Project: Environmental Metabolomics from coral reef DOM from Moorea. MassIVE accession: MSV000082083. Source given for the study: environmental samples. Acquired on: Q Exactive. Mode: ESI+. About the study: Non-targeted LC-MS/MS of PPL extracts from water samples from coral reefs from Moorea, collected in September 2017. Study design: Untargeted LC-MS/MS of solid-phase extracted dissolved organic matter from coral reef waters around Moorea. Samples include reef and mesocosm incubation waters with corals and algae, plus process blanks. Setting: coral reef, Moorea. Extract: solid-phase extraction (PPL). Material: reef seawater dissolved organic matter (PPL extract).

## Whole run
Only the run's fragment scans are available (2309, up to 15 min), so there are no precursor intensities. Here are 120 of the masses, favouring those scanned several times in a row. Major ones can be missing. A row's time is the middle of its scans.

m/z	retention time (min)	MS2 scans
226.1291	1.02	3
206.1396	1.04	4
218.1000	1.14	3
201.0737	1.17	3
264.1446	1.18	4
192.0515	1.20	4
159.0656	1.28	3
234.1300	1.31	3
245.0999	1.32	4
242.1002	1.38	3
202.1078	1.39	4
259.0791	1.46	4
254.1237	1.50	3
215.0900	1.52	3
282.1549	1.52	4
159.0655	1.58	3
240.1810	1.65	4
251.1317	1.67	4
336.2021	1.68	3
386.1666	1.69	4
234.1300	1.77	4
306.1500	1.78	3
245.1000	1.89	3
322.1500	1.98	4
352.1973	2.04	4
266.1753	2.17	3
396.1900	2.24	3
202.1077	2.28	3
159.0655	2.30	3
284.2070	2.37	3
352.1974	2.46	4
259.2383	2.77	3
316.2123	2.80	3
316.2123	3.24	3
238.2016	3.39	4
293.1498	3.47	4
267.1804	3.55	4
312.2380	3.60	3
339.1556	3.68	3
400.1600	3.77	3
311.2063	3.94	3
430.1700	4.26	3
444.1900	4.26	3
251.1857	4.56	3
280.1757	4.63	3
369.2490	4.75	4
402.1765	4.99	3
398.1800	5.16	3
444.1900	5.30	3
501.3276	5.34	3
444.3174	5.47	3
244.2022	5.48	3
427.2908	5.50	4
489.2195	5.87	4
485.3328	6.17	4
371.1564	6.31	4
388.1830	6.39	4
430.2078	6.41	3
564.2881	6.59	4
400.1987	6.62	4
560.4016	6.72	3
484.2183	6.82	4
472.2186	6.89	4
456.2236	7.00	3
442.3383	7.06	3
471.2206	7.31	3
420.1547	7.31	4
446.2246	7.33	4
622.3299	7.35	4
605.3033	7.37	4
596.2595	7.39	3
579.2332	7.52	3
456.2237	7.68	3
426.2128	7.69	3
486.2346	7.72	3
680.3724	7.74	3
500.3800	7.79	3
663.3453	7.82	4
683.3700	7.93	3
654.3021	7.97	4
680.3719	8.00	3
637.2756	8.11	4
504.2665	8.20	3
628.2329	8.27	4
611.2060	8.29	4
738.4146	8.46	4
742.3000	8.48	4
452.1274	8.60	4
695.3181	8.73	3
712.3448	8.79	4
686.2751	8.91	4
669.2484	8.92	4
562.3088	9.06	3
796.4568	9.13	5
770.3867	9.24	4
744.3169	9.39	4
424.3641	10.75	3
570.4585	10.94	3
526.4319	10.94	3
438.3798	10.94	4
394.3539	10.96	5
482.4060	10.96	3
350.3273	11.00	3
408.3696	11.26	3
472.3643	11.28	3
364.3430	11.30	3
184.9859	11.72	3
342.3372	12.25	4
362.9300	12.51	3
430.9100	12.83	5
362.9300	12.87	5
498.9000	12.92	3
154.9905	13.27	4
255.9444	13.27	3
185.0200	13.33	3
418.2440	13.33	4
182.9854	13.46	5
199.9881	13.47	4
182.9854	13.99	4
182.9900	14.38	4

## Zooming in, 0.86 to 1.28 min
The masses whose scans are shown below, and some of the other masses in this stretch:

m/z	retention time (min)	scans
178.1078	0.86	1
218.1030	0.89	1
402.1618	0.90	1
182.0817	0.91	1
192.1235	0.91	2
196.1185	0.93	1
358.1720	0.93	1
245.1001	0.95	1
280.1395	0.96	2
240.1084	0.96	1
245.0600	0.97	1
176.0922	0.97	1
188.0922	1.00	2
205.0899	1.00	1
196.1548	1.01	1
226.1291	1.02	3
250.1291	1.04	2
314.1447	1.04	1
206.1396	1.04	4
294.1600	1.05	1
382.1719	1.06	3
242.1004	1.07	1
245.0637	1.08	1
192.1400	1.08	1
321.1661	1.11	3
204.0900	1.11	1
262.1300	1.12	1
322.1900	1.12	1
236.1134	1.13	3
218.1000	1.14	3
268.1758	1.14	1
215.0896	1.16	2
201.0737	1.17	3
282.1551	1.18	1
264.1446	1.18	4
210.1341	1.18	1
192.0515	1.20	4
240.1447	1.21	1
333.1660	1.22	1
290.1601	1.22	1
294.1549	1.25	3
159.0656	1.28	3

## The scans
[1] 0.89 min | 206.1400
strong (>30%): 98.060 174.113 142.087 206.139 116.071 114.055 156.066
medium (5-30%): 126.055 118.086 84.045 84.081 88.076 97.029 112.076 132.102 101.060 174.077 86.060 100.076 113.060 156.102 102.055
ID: Ion formula C9H20NO4+; adduct and structure open.
Peak assignments:
- m/z 206.139 precursor
- m/z 174.113 C8H16NO3+ (loss of CH4O)
- m/z 156.102 C8H14NO2+
- m/z 142.087 C7H12NO2+
- m/z 132.102 C6H14NO2+ (loss of C3H6O2)
- m/z 126.055 C6H8NO2+
- m/z 118.086 C5H12NO2+ (loss of C4H8O2)
- m/z 116.071 C5H10NO2+ (loss of C4H10O2)
- m/z 113.060 C6H9O2+
- m/z 112.076 C6H10NO+
- m/z 102.055 C4H8NO2+
- m/z 101.060 C5H9O2+
- m/z 100.076 C5H10NO+
- m/z 98.060 C5H8NO+
- m/z 97.029 C5H5O2+
- m/z 88.076 C4H10NO+
- m/z 86.060 C4H8NO+
- m/z 84.081 C5H10N+
- m/z 84.045 C4H6NO+

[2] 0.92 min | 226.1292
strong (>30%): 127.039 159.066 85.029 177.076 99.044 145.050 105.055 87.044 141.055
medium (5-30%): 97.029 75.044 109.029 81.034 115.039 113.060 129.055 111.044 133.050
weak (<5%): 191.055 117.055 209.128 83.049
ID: Ion C8H20NO6+, likely [M+NH4]+ of C8H16O6; structure open. Likely class: Organooxygen compounds.
Peak assignments:
- m/z 177.076 C7H13O5+
- m/z 159.066 C7H11O4+
- m/z 145.050 C6H9O4+
- m/z 141.055 C7H9O3+
- m/z 133.050 C5H9O4+
- m/z 129.055 C6H9O3+
- m/z 127.039 C6H7O3+
- m/z 115.039 C5H7O3+
- m/z 113.060 C6H9O2+
- m/z 111.044 C6H7O2+
- m/z 109.029 C6H5O2+
- m/z 105.055 C4H9O3+
- m/z 99.044 C5H7O2+
- m/z 97.029 C5H5O2+
- m/z 87.044 C4H7O2+
- m/z 85.029 C4H5O2+
- m/z 81.034 C5H5O+
- m/z 75.044 C3H7O2+

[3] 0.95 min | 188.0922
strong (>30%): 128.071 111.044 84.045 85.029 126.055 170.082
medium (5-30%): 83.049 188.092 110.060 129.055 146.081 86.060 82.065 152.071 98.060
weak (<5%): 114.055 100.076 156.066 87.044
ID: Ion formula C8H14NO4+; adduct and structure open. Likely class: Organooxygen compounds. Possibly formed in the source.
Peak assignments:
- m/z 188.092 precursor
- m/z 170.082 C8H12NO3+ (loss of H2O)
- m/z 152.071 C8H10NO2+ (loss of 2 H2O)
- m/z 146.081 C6H12NO3+ (loss of C2H2O)
- m/z 129.055 C6H9O3+ (loss of C2H5NO)
- m/z 128.071 C6H10NO2+ (loss of C2H4O2)
- m/z 126.055 C6H8NO2+ (loss of C2H6O2)
- m/z 114.055 C5H8NO2+ (loss of C3H6O2)
- m/z 111.044 C6H7O2+ (loss of C2H7NO2)
- m/z 110.060 C6H8NO+ (loss of C2H6O3)
- m/z 98.060 C5H8NO+ (loss of C3H6O3)
- m/z 86.060 C4H8NO+
- m/z 85.029 C4H5O2+
- m/z 84.045 C4H6NO+
- m/z 83.049 C5H7O+
- m/z 82.065 C5H8N+

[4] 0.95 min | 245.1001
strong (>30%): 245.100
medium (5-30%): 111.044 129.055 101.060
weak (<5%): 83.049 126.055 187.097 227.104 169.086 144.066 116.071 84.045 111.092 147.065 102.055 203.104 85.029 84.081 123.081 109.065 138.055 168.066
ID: Small ions: 168.066 C8H10NO3+, 138.055 C7H8NO2+, 126.055 C6H8NO2+, 116.071 C5H10NO2+, 111.092 C6H11N2+, 109.065 C7H9O+, 102.055 C4H8NO2+, 101.060 C5H9O2+, 84.081 C5H10N+, 84.045 C4H6NO+, 83.049 C5H7O+. No formula scored well. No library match.

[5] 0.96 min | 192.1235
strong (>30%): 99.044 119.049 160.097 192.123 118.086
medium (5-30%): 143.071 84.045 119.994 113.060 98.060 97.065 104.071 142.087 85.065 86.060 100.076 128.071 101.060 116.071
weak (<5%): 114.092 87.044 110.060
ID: Ion formula C8H18NO4+; adduct and structure open.
Peak assignments:
- m/z 192.123 precursor
- m/z 160.097 C7H14NO3+ (loss of CH4O)
- m/z 143.071 C7H11O3+
- m/z 142.087 C7H12NO2+
- m/z 128.071 C6H10NO2+
- m/z 118.086 C5H12NO2+ (loss of C3H6O2)
- m/z 116.071 C5H10NO2+ (loss of C3H8O2)
- m/z 113.060 C6H9O2+
- m/z 104.071 C4H10NO2+ (loss of C4H8O2)
- m/z 101.060 C5H9O2+ (loss of C3H9NO2)
- m/z 100.076 C5H10NO+ (loss of C3H8O3)
- m/z 99.044 C5H7O2+
- m/z 98.060 C5H8NO+
- m/z 97.065 C6H9O+
- m/z 86.060 C4H8NO+
- m/z 85.065 C5H9O+
- m/z 84.045 C4H6NO+

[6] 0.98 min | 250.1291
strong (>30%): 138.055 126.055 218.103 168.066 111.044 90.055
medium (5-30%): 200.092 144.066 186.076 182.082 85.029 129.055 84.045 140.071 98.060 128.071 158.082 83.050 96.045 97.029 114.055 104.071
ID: [M+H]+ of C10H19NO6; a weak lead is COC1OC(CO)C(OC)C(O)C1NC(C)=O or something close to it. Likely class: Organooxygen compounds.
Peak assignments:
- m/z 218.103 C9H16NO5+ (loss of CH4O)
- m/z 200.092 C9H14NO4+
- m/z 186.076 C8H12NO4+
- m/z 182.082 C9H12NO3+
- m/z 168.066 C8H10NO3+
- m/z 158.082 C7H12NO3+ (loss of C3H8O3)
- m/z 144.066 C6H10NO3+
- m/z 140.071 C7H10NO2+
- m/z 138.055 C7H8NO2+
- m/z 129.055 C6H9O3+
- m/z 128.071 C6H10NO2+
- m/z 126.055 C6H8NO2+
- m/z 114.055 C5H8NO2+
- m/z 111.044 C6H7O2+
- m/z 104.071 C4H10NO2+
- m/z 98.060 C5H8NO+
- m/z 97.029 C5H5O2+
- m/z 96.045 C5H6NO+
- m/z 90.055 C3H8NO2+
- m/z 85.029 C4H5O2+
- m/z 84.045 C4H6NO+
- m/z 83.050 C5H7O+

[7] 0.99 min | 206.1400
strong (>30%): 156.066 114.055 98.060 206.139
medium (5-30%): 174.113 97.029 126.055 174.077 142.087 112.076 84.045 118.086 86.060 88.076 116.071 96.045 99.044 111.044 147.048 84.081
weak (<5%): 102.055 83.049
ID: Ion formula C9H20NO4+; adduct and structure open.

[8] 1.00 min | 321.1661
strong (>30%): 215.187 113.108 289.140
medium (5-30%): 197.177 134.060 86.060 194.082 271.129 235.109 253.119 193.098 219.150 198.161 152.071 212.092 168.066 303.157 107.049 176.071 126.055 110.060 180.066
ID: Ion C13H25N2O7+, likely [M+H]+ of C13H24N2O7; structure open. A better scan would help confirm this.
Peak assignments:
- m/z 289.140 C12H21N2O6+ (loss of CH4O)
- m/z 271.129 C12H19N2O5+
- m/z 253.119 C12H17N2O4+
- m/z 235.109 C12H15N2O3+
- m/z 212.092 C10H14NO4+
- m/z 194.082 C10H12NO3+
- m/z 193.098 C10H13N2O2+
- m/z 176.071 C10H10NO2+
- m/z 168.066 C8H10NO3+
- m/z 152.071 C8H10NO2+
- m/z 134.060 C8H8NO+
- m/z 126.055 C6H8NO2+
- m/z 113.108 C6H13N2+
- m/z 110.060 C6H8NO+
- m/z 107.049 C7H7O+
- m/z 86.060 C4H8NO+

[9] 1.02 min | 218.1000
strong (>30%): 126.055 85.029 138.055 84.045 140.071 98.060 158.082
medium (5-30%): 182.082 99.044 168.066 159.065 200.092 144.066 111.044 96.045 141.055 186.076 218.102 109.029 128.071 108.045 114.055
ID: Ion C9H16NO5+, likely [M+H]+ of C9H15NO5; structure open.
Peak assignments:
- m/z 218.102 precursor
- m/z 200.092 C9H14NO4+ (loss of H2O)
- m/z 186.076 C8H12NO4+ (loss of CH4O)
- m/z 182.082 C9H12NO3+ (loss of 2 H2O)
- m/z 168.066 C8H10NO3+
- m/z 159.065 C7H11O4+ (loss of C2H5NO)
- m/z 158.082 C7H12NO3+ (loss of C2H4O2)
- m/z 144.066 C6H10NO3+ (loss of C3H6O2)
- m/z 141.055 C7H9O3+ (loss of C2H7NO2)
- m/z 140.071 C7H10NO2+ (loss of C2H6O3)
- m/z 138.055 C7H8NO2+
- m/z 128.071 C6H10NO2+ (loss of C3H6O3)
- m/z 126.055 C6H8NO2+ (loss of C3H8O3)
- m/z 114.055 C5H8NO2+
- m/z 111.044 C6H7O2+
- m/z 109.029 C6H5O2+
- m/z 108.045 C6H6NO+
- m/z 99.044 C5H7O2+
- m/z 98.060 C5H8NO+
- m/z 96.045 C5H6NO+
- m/z 85.029 C4H5O2+
- m/z 84.045 C4H6NO+

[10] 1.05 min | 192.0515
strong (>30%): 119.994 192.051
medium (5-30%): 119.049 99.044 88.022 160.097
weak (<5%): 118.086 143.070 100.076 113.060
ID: Ion C7H14NOS2+, likely [M+H]+ of C7H13NOS2; structure open. A better scan would help confirm this.
Peak assignments:
- m/z 192.051 precursor
- m/z 119.994 C3H6NS2+ (loss of C4H8O)
- m/z 88.022 C3H6NS+

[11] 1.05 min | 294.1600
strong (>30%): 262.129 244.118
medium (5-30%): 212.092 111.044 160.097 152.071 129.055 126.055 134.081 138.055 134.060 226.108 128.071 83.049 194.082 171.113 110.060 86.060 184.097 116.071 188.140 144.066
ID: Small ions: 171.113 C8H15N2O2+, 160.097 C7H14NO3+, 144.066 C6H10NO3+, 134.081 C5H12NO3+, 129.055 C6H9O3+, 128.071 C6H10NO2+, 116.071 C5H10NO2+, 110.060 C6H8NO+, 86.060 C4H8NO+, 83.049 C5H7O+. No formula scored well. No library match.

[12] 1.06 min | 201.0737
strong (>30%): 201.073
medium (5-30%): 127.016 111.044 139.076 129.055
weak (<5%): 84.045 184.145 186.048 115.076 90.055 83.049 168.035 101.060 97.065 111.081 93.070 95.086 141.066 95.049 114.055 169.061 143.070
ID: Ion formula probably C7H14NaO5+. A better scan would help confirm this.

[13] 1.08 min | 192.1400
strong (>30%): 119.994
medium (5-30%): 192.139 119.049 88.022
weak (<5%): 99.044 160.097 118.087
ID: Ion formula probably C12H18NO+. Much of the strong signal is not assigned to this ion.

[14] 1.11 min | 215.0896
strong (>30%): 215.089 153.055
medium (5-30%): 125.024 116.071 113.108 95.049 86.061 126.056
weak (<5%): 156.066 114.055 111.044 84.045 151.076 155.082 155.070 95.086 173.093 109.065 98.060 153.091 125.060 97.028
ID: Ion formula probably C8H16NaO5+.

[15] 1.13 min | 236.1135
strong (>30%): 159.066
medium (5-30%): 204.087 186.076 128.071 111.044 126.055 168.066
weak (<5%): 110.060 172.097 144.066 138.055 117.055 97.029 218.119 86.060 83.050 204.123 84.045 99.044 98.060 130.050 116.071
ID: Ion C9H18NO6+, likely [M+H]+ of C9H17NO6; structure open.
Peak assignments:
- m/z 204.087 C8H14NO5+ (loss of CH4O)
- m/z 186.076 C8H12NO4+
- m/z 172.097 C8H14NO3+ (loss of CH2O2 + H2O)
- m/z 168.066 C8H10NO3+
- m/z 159.066 C7H11O4+ (loss of C2H7NO2)
- m/z 144.066 C6H10NO3+ (loss of C3H8O3)
- m/z 138.055 C7H8NO2+
- m/z 128.071 C6H10NO2+
- m/z 126.055 C6H8NO2+
- m/z 117.055 C5H9O3+
- m/z 111.044 C6H7O2+
- m/z 110.060 C6H8NO+
- m/z 97.029 C5H5O2+

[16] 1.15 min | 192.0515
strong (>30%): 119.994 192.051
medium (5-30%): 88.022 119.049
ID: Ion C7H14NOS2+, likely [M+H]+ of C7H13NOS2; structure open. A better scan would help confirm this.
Peak assignments:
- m/z 192.051 precursor
- m/z 119.994 C3H6NS2+ (loss of C4H8O)
- m/z 88.022 C3H6NS+

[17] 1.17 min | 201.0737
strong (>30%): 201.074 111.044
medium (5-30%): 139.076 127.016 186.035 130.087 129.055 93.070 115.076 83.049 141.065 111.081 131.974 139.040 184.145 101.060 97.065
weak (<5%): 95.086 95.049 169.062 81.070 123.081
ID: Ion formula probably C7H14NaO5+. A better scan would help confirm this.

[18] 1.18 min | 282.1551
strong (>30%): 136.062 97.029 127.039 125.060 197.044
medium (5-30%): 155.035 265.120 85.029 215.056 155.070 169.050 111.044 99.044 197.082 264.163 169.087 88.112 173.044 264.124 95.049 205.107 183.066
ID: Ion formula probably C11H24NO7+. A better scan would help confirm this.
Peak assignments:
- m/z 205.107 C9H17O5+ (loss of C2H7NO2)
- m/z 197.082 C10H13O4+
- m/z 183.066 C9H11O4+
- m/z 169.087 C9H13O3+
- m/z 169.050 C8H9O4+
- m/z 155.070 C8H11O3+
- m/z 155.035 C7H7O4+
- m/z 127.039 C6H7O3+
- m/z 125.060 C7H9O2+
- m/z 111.044 C6H7O2+
- m/z 99.044 C5H7O2+
- m/z 97.029 C5H5O2+
- m/z 95.049 C6H7O+
- m/z 85.029 C4H5O2+

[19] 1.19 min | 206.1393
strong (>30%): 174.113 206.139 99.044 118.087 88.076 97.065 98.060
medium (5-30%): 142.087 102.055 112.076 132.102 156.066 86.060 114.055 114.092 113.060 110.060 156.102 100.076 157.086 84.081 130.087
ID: Ion C9H20NO4+, likely [M+H]+ of C9H19NO4; structure open.
Peak assignments:
- m/z 206.139 precursor
- m/z 174.113 C8H16NO3+ (loss of CH4O)
- m/z 157.086 C8H13O3+
- m/z 156.102 C8H14NO2+
- m/z 142.087 C7H12NO2+
- m/z 132.102 C6H14NO2+ (loss of C3H6O2)
- m/z 130.087 C6H12NO2+ (loss of C3H8O2)
- m/z 118.087 C5H12NO2+ (loss of C4H8O2)
- m/z 114.092 C6H12NO+ (loss of C3H8O3)
- m/z 113.060 C6H9O2+
- m/z 112.076 C6H10NO+
- m/z 110.060 C6H8NO+
- m/z 102.055 C4H8NO2+
- m/z 100.076 C5H10NO+
- m/z 99.044 C5H7O2+
- m/z 98.060 C5H8NO+
- m/z 97.065 C6H9O+
- m/z 88.076 C4H10NO+
- m/z 86.060 C4H8NO+
- m/z 84.081 C5H10N+

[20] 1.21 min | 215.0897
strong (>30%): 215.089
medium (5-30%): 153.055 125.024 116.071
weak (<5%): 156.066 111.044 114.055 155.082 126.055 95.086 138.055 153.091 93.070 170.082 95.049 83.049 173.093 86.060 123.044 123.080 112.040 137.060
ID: Ion formula probably C8H16NaO5+.

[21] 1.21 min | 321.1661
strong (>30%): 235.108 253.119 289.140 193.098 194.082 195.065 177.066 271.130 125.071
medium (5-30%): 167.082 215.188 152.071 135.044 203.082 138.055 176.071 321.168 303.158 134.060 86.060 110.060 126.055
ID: Ion C13H25N2O7+, likely [M+H]+ of C13H24N2O7; structure open.
Peak assignments:
- m/z 321.168 precursor
- m/z 289.140 C12H21N2O6+ (loss of CH4O)
- m/z 271.130 C12H19N2O5+
- m/z 253.119 C12H17N2O4+
- m/z 235.108 C12H15N2O3+
- m/z 203.082 C11H11N2O2+
- m/z 195.065 C10H11O4+
- m/z 194.082 C10H12NO3+
- m/z 193.098 C10H13N2O2+
- m/z 176.071 C10H10NO2+
- m/z 167.082 C8H11N2O2+
- m/z 152.071 C8H10NO2+
- m/z 138.055 C7H8NO2+
- m/z 135.044 C8H7O2+
- m/z 134.060 C8H8NO+
- m/z 126.055 C6H8NO2+
- m/z 125.071 C6H9N2O+
- m/z 110.060 C6H8NO+
- m/z 86.060 C4H8NO+

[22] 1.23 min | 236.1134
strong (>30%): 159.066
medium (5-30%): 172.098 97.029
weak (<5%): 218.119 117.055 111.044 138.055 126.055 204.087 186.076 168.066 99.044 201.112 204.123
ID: [M+NH4]+ of C9H14O6, probably triacetin, CC(=O)OCC(COC(C)=O)OC(C)=O.
Chance of each structure for C9H14O6 [M+NH4]+:
- triacetin, CC(=O)OCC(COC(C)=O)OC(C)=O (78%)
- 1,1-diacetyloxypropan-2-yl acetate, CC(=O)OC(C)C(OC(C)=O)OC(C)=O (4%)
- none of these (18%)
Peak assignments:
- m/z 172.098 C8H14NO3+ (loss of CH2O2 + H2O)
- m/z 159.066 C7H11O4+ (loss of C2H7NO2)
- m/z 97.029 C5H5O2+

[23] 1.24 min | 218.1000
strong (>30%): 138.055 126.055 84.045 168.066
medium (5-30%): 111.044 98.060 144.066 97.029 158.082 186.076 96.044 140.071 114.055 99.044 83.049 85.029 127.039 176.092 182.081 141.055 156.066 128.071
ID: Ion C9H16NO5+, likely [M+H]+ of C9H15NO5; structure open.
Peak assignments:
- m/z 186.076 C8H12NO4+ (loss of CH4O)
- m/z 182.081 C9H12NO3+ (loss of 2 H2O)
- m/z 176.092 C7H14NO4+ (loss of C2H2O)
- m/z 168.066 C8H10NO3+
- m/z 158.082 C7H12NO3+ (loss of C2H4O2)
- m/z 156.066 C7H10NO3+ (loss of C2H6O2)
- m/z 144.066 C6H10NO3+ (loss of C3H6O2)
- m/z 141.055 C7H9O3+ (loss of C2H7NO2)
- m/z 140.071 C7H10NO2+ (loss of C2H6O3)
- m/z 138.055 C7H8NO2+
- m/z 128.071 C6H10NO2+ (loss of C3H6O3)
- m/z 127.039 C6H7O3+ (loss of C3H9NO2)
- m/z 126.055 C6H8NO2+ (loss of C3H8O3)
- m/z 114.055 C5H8NO2+
- m/z 111.044 C6H7O2+
- m/z 99.044 C5H7O2+
- m/z 98.060 C5H8NO+
- m/z 97.029 C5H5O2+
- m/z 96.044 C5H6NO+
- m/z 85.029 C4H5O2+
- m/z 84.045 C4H6NO+
- m/z 83.049 C5H7O+

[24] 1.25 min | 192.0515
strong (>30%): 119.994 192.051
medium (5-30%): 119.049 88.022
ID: Ion C7H14NOS2+, likely [M+H]+ of C7H13NOS2; structure open. A better scan would help confirm this.
Peak assignments:
- m/z 192.051 precursor
- m/z 119.994 C3H6NS2+ (loss of C4H8O)
- m/z 88.022 C3H6NS+

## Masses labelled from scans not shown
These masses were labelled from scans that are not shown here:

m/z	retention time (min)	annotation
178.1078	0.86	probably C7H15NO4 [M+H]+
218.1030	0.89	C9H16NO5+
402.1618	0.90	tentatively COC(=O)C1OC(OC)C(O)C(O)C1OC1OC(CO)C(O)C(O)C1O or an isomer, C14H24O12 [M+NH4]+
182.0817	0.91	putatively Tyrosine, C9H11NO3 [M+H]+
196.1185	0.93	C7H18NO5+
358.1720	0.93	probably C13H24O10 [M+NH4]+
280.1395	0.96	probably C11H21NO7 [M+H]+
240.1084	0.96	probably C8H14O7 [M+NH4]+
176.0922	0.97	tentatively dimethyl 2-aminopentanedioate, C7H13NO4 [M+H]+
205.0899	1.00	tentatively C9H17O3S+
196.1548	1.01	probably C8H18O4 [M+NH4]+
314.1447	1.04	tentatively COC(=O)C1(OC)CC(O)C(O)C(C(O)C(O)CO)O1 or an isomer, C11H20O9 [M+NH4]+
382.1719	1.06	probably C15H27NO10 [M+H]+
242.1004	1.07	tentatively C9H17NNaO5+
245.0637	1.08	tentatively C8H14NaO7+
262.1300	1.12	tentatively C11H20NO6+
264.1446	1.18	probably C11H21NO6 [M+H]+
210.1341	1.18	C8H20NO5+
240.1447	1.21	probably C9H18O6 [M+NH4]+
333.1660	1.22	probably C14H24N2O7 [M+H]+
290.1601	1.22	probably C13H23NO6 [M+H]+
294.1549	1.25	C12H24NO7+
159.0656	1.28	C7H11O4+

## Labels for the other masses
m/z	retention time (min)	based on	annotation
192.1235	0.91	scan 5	C8H18NO4+
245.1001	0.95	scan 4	unassigned
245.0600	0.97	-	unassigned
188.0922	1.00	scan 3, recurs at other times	C8H14NO4+ (perhaps background, or a peak's tail)
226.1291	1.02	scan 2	probably C8H16O6 [M+NH4]+
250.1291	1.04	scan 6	tentatively COC1OC(CO)C(OC)C(O)C1NC(C)=O or an isomer, C10H19NO6 [M+H]+
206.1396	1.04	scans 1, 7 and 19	probably C9H19NO4 [M+H]+
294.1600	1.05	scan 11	unassigned
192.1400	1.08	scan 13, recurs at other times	tentatively C12H18NO+ (the spectrum may be mixed) (perhaps background, or a peak's tail)
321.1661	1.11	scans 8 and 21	probably C13H24N2O7 [M+H]+
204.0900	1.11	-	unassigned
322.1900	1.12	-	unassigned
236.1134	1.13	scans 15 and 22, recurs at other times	likely triacetin, C9H14O6 [M+NH4]+ (perhaps background, or a peak's tail)
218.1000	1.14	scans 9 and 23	probably C9H15NO5 [M+H]+
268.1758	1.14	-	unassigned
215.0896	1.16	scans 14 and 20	tentatively C8H16NaO5+
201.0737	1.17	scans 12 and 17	tentatively C7H14NaO5+
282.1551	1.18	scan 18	tentatively C11H24NO7+
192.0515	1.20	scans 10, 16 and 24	probably C7H13NOS2 [M+H]+